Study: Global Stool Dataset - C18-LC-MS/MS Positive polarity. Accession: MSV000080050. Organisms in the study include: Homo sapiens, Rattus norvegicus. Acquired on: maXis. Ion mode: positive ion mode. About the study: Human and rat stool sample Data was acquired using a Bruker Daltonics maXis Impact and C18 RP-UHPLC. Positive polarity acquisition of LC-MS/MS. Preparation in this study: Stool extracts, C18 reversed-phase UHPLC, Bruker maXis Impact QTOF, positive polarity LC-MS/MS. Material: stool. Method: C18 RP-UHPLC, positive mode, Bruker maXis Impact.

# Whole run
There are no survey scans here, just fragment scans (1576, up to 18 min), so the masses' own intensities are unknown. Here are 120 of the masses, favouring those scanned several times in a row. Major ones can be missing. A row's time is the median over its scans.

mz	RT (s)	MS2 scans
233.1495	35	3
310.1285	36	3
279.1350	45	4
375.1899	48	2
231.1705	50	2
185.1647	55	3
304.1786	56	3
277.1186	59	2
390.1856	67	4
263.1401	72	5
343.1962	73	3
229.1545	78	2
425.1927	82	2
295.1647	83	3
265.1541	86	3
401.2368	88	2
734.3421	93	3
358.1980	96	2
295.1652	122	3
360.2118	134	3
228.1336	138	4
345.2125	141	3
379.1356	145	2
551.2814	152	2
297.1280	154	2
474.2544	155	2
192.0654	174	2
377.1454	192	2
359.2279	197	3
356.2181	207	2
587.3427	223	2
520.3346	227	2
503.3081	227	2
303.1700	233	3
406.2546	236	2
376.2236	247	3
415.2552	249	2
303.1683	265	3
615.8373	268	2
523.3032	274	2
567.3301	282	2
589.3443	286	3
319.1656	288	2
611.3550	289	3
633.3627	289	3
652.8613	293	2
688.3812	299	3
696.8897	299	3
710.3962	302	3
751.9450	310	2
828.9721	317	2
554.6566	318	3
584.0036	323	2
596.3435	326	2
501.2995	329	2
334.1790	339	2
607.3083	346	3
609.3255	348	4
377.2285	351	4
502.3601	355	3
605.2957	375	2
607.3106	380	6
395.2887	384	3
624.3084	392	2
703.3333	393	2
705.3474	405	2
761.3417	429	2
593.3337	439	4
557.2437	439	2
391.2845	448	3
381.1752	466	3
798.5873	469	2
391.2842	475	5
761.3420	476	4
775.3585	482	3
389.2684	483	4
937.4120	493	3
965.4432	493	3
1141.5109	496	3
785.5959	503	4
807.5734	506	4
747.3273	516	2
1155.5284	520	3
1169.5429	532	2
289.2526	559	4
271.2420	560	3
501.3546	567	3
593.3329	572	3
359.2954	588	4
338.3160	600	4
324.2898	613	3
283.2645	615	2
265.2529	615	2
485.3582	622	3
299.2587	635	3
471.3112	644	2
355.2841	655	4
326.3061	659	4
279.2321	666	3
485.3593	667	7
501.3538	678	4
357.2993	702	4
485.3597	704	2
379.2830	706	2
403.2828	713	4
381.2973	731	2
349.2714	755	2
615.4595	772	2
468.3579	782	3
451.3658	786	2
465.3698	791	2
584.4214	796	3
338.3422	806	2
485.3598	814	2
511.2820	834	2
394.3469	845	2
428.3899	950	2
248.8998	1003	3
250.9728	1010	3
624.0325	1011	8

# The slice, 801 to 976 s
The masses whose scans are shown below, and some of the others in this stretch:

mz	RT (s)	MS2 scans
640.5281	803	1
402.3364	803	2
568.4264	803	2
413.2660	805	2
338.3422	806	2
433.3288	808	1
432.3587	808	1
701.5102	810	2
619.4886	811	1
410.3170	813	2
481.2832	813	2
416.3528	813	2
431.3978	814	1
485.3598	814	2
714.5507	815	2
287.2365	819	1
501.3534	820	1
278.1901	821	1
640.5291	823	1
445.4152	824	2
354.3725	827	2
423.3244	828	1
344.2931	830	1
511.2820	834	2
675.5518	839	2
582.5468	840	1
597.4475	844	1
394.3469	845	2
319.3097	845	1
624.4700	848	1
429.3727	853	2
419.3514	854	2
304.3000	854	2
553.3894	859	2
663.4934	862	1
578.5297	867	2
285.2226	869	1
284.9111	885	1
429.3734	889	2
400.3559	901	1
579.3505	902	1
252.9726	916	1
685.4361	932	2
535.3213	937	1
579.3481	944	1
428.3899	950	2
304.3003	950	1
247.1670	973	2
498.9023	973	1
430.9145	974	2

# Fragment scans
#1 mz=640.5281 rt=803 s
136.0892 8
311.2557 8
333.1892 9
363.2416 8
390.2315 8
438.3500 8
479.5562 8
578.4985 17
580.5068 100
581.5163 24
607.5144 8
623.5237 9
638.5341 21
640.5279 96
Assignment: Likely inorganic or metal-containing ion. A better scan would help confirm this. Estimated probability 0.54.

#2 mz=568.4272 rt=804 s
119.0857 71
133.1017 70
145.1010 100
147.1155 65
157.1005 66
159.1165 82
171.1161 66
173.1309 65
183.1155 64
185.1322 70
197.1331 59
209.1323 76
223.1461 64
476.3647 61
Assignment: Small ions: 171.1161 C13H15+, 159.1165 C12H15+, 157.1005 C12H13+, 145.1010 C11H13+, 133.1017 C10H13+, 119.0857 C9H11+. No confident formula. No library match.

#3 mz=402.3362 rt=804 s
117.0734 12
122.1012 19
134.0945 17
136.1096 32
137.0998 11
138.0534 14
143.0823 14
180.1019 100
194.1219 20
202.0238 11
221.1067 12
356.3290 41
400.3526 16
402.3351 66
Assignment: Best ion formula, uncertain: C26H44NO2+.

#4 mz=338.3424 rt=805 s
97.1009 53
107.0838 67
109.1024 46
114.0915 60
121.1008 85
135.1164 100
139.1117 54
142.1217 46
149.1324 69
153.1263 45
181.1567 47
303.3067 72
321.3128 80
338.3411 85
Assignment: Likely formula C22H43NO ([M+H]+, ion C22H44NO+). Estimated probability 0.88.
Annotated peaks: 338.3411 C22H44NO+ (precursor) | 321.3128 C22H41O+ loss of NH3 | 153.1263 C10H17O+ | 149.1324 C11H17+ | 142.1217 C8H16NO+ | 139.1117 C9H15O+ | 135.1164 C10H15+ | 121.1008 C9H13+ | 114.0915 C6H12NO+ | 97.1009 C7H13+

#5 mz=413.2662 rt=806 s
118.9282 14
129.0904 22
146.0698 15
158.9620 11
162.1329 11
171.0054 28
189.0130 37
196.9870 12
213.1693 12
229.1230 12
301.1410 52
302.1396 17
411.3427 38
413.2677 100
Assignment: Likely formula C24H38O4 ([M+Na]+, ion C24H38NaO4+).

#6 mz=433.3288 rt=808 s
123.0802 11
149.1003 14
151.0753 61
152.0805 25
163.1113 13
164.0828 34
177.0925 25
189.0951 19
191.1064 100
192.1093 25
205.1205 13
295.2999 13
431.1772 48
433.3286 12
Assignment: Best ion formula, uncertain: C27H45O4+. The call may need more than this one scan. Estimated probability 0.60.
Structure candidates for C27H44O4 [M+H]+, most likely first: Gitogenin, CC1CCC2(OC1)OC1CC3C4CCC5CC(O)C(O)CC5(C)C4CCC3(C)C1C2C: 0.21 | 5beta-spirostan-1beta,3alpha-diol, CC1CCC2(OC1)OC1CC3C4CCC5CC(O)CC(O)C5(C)C4CCC3(C)C1C2C: 0.05 | Digalogenin, CC1CCC2(OC1)OC1C(O)C3C4CCC5CC(O)CCC5(C)C4CCC3(C)C1C2C: 0.05 | CC1CCC2(OC1)OC1CC3C4CCC5C(O)C(O)CCC5(C)C4CCC3(C)C1C2C: 0.04 | Chlorogenin, CC1CCC2(OC1)OC1CC3C4CC(O)C5CC(O)CCC5(C)C4CCC3(C)C1C2C: 0.03 | other: 0.62
Annotated peaks: 433.3286 C27H45O4+ (precursor) | 295.2999 C20H39O+ | 191.1064 C12H15O2+ | 164.0828 C10H12O2+• | 163.1113 C11H15O+ | 151.0753 C9H11O2+ | 123.0802 C8H11O+

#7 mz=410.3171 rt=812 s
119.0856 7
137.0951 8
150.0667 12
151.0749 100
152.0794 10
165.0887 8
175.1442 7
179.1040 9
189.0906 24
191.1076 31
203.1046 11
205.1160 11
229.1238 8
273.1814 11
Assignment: Small ions: 119.0856 C9H11+. No confident formula. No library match.

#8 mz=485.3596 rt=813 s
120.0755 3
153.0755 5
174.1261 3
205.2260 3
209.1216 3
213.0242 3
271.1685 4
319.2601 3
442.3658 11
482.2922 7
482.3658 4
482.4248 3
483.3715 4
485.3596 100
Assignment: No confident formula. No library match.

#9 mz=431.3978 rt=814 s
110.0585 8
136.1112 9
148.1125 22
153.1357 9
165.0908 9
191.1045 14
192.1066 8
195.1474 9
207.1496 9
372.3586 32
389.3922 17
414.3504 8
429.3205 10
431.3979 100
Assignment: Small ions: 148.1125 C10H14N+, 136.1112 C9H14N+. No confident formula. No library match.

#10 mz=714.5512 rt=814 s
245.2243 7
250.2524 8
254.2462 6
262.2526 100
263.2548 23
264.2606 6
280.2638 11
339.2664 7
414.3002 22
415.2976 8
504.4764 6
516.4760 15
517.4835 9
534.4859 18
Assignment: Tentatively the lipid HexCer 34:2;O3 (C40H75NO9, [M+H]+). Estimated probability 0.50.
Annotated peaks: 534.4859 C34H64NO3+ | 517.4835 C31H65O5+ | 516.4760 C34H62NO2+ | 504.4764 C33H62NO2+ | 339.2664 C24H35O+ | 280.2638 C18H34NO+ | 262.2526 C18H32N+ | 254.2462 C16H32NO+ | 250.2524 C17H32N+

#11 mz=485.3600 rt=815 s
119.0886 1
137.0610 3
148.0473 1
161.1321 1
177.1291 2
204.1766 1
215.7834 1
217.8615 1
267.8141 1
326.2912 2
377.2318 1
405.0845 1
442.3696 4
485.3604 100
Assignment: Small ions: 161.1321 C12H17+. No confident formula. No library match.

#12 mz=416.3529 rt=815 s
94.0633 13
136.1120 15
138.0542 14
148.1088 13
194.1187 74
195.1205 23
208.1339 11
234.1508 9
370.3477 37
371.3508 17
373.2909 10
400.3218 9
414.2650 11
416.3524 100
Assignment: Best ion formula, uncertain: C27H46NO2+.

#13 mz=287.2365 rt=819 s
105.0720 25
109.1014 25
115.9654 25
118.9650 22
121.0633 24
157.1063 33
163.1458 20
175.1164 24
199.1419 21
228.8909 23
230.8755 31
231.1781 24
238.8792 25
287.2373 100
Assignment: Best ion formula, uncertain: C20H31O+. Some main peaks are unassigned, so the spectrum may be mixed.

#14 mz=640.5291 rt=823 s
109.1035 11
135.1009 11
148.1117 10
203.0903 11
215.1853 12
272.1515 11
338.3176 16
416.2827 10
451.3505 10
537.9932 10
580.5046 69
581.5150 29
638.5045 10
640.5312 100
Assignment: Mass differences fit C2H4O2 to 580.5046. Small ions: 148.1117 C10H14N+, 135.1009 C6H15O3+. No confident formula. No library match.

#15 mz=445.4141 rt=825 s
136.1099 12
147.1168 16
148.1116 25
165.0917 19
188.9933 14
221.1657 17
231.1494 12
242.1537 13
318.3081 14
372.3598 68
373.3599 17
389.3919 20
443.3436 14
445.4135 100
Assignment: Small ions: 165.0917 C10H13O2+, 148.1116 C10H14N+, 147.1168 C11H15+. Candidate ion formulas, none certain: C29H53N2O+, score 0.31. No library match.

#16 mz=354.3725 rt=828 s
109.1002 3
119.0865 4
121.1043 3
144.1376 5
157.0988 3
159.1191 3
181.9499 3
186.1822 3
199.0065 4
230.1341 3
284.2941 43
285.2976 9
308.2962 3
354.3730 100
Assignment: Likely formula C23H47NO ([M+H]+, ion C23H48NO+). Estimated probability 0.80.
Annotated peaks: 354.3730 C23H48NO+ (precursor) | 284.2941 C18H38NO+ loss of C5H10 | 144.1376 C8H18NO+ | 109.1002 C8H13+

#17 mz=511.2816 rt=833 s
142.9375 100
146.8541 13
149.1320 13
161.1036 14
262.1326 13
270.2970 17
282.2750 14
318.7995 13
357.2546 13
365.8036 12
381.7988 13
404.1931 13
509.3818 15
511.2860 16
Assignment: Small ions: 149.1320 C11H17+. No confident formula. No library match.

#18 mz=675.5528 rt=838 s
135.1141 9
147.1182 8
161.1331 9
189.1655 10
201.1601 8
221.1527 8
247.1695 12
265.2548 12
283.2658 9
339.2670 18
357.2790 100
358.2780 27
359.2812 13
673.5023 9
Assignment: Best ion formula, uncertain: C42H75O6+. A better scan would help confirm this. Estimated probability 0.83.
Annotated peaks: 357.2790 C24H37O2+ | 339.2670 C24H35O+ | 247.1695 C16H23O2+ | 221.1527 C14H21O2+ | 161.1331 C12H17+

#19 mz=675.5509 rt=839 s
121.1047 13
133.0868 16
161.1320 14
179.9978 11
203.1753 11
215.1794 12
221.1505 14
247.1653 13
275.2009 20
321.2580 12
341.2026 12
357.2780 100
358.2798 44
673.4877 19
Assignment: Best ion formula, uncertain: C42H75O6+. A better scan would help confirm this.

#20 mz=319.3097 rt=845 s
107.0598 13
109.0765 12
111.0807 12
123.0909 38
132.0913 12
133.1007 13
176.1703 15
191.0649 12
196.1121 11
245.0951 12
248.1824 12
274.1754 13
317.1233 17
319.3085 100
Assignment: Best ion formula, uncertain: C21H39N2+. A better scan would help confirm this.

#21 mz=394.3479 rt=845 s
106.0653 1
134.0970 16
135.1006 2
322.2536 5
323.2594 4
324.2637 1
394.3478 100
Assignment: [M+H]+ of C28H43N, probably DODPA, CC(C)(C)CC(C)(C)c1ccc(Nc2ccc(C(C)(C)CC(C)(C)C)cc2)cc1. Estimated probability 0.71. Likely class: Benzene and substituted derivatives.
Structure candidates for C28H43N [M+H]+, most likely first: DODPA, CC(C)(C)CC(C)(C)c1ccc(Nc2ccc(C(C)(C)CC(C)(C)C)cc2)cc1: 0.71 | CCCCCC(C)(C)c1ccc(Nc2ccc(C(C)(C)CCCCC)cc2)cc1: 0.12 | CCC(C)(C)C(C)(C)c1ccc(Nc2ccc(C(C)(C)C(C)(C)CC)cc2)cc1: 0.04 | other: 0.13
Annotated peaks: 394.3478 C28H44N+ (precursor) | 323.2594 C23H33N+• | 322.2536 C23H32N+ (piece *C(C)(C)c1ccc(Nc2ccc(C(C)(C)CC(C)(C)C)cc2)cc1) | 134.0970 C9H12N+

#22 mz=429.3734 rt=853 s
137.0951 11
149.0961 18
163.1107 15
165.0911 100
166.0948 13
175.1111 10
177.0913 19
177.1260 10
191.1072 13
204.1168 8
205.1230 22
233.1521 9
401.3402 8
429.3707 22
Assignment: Best ion formula, uncertain: C29H49O2+. Estimated probability 0.56.
Annotated peaks: 429.3707 C29H49O2+ (precursor) | 401.3402 C27H45O2+ loss of C2H4 | 233.1521 C15H21O2+ | 205.1230 C13H17O2+ | 191.1072 C12H15O2+ | 177.1260 C12H17O+ | 177.0913 C11H13O2+ | 175.1111 C12H15O+ | 165.0911 C10H13O2+ | 163.1107 C11H15O+ | 149.0961 C10H13O+ | 137.0951 C9H13O+

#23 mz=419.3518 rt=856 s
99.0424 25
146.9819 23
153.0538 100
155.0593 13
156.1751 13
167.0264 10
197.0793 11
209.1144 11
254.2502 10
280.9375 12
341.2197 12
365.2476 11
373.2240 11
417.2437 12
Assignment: Best ion formula, uncertain: C27H47O3+. Some main peaks are unassigned, so the spectrum may be mixed.

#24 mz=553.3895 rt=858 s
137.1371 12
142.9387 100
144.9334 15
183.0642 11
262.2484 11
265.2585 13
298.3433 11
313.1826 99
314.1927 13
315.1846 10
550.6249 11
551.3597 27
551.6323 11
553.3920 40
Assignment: Best ion formula, uncertain: C33H54NaO5+. A better scan would help confirm this. Some main peaks are unassigned, so the spectrum may be mixed.

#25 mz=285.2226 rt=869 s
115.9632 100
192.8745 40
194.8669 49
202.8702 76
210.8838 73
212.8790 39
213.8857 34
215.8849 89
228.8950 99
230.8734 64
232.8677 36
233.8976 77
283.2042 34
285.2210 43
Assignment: No confident formula. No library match.

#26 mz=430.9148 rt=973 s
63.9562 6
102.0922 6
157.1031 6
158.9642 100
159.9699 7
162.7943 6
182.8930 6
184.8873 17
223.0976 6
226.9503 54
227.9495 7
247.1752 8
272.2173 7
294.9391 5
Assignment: Likely salt cluster ion. A better scan would help confirm this. Estimated probability 0.73.

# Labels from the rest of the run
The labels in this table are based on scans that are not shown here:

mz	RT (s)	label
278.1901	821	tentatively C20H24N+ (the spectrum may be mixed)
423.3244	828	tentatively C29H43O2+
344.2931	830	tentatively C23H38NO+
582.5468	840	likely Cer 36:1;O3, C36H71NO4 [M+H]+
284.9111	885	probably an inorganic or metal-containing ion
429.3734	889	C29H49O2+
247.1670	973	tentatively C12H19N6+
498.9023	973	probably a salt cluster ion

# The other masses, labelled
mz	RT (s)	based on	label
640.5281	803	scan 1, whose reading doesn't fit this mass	unknown
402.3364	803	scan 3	tentatively C26H44NO2+
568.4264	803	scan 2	unknown
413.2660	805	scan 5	probably C24H38O4 [M+Na]+
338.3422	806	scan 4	probably C22H43NO [M+H]+
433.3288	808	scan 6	tentatively C27H45O4+
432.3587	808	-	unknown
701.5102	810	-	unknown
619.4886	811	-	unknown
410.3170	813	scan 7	unknown
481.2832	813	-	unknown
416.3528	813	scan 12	tentatively C27H46NO2+
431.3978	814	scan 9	unknown
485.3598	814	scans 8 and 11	unknown
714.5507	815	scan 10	tentatively HexCer 34:2;O3, C40H75NO9 [M+H]+
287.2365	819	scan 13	tentatively C20H31O+ (the spectrum may be mixed)
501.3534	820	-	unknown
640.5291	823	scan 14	unknown
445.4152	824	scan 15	unknown
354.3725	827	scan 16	probably C23H47NO [M+H]+
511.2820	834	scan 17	unknown
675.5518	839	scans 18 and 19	tentatively C42H75O6+
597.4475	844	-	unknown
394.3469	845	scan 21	likely DODPA, C28H43N [M+H]+, usually a lab contaminant
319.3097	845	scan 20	tentatively C21H39N2+
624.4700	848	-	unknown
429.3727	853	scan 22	tentatively C29H49O2+
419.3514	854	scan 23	tentatively C27H47O3+ (the spectrum may be mixed)
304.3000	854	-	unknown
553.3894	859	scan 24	tentatively C33H54NaO5+ (the spectrum may be mixed)
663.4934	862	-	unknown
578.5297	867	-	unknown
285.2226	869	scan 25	unknown
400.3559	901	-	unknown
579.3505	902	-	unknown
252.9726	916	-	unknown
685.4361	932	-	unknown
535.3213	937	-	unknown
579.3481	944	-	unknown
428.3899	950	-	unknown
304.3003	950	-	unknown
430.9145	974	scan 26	probably a salt cluster ion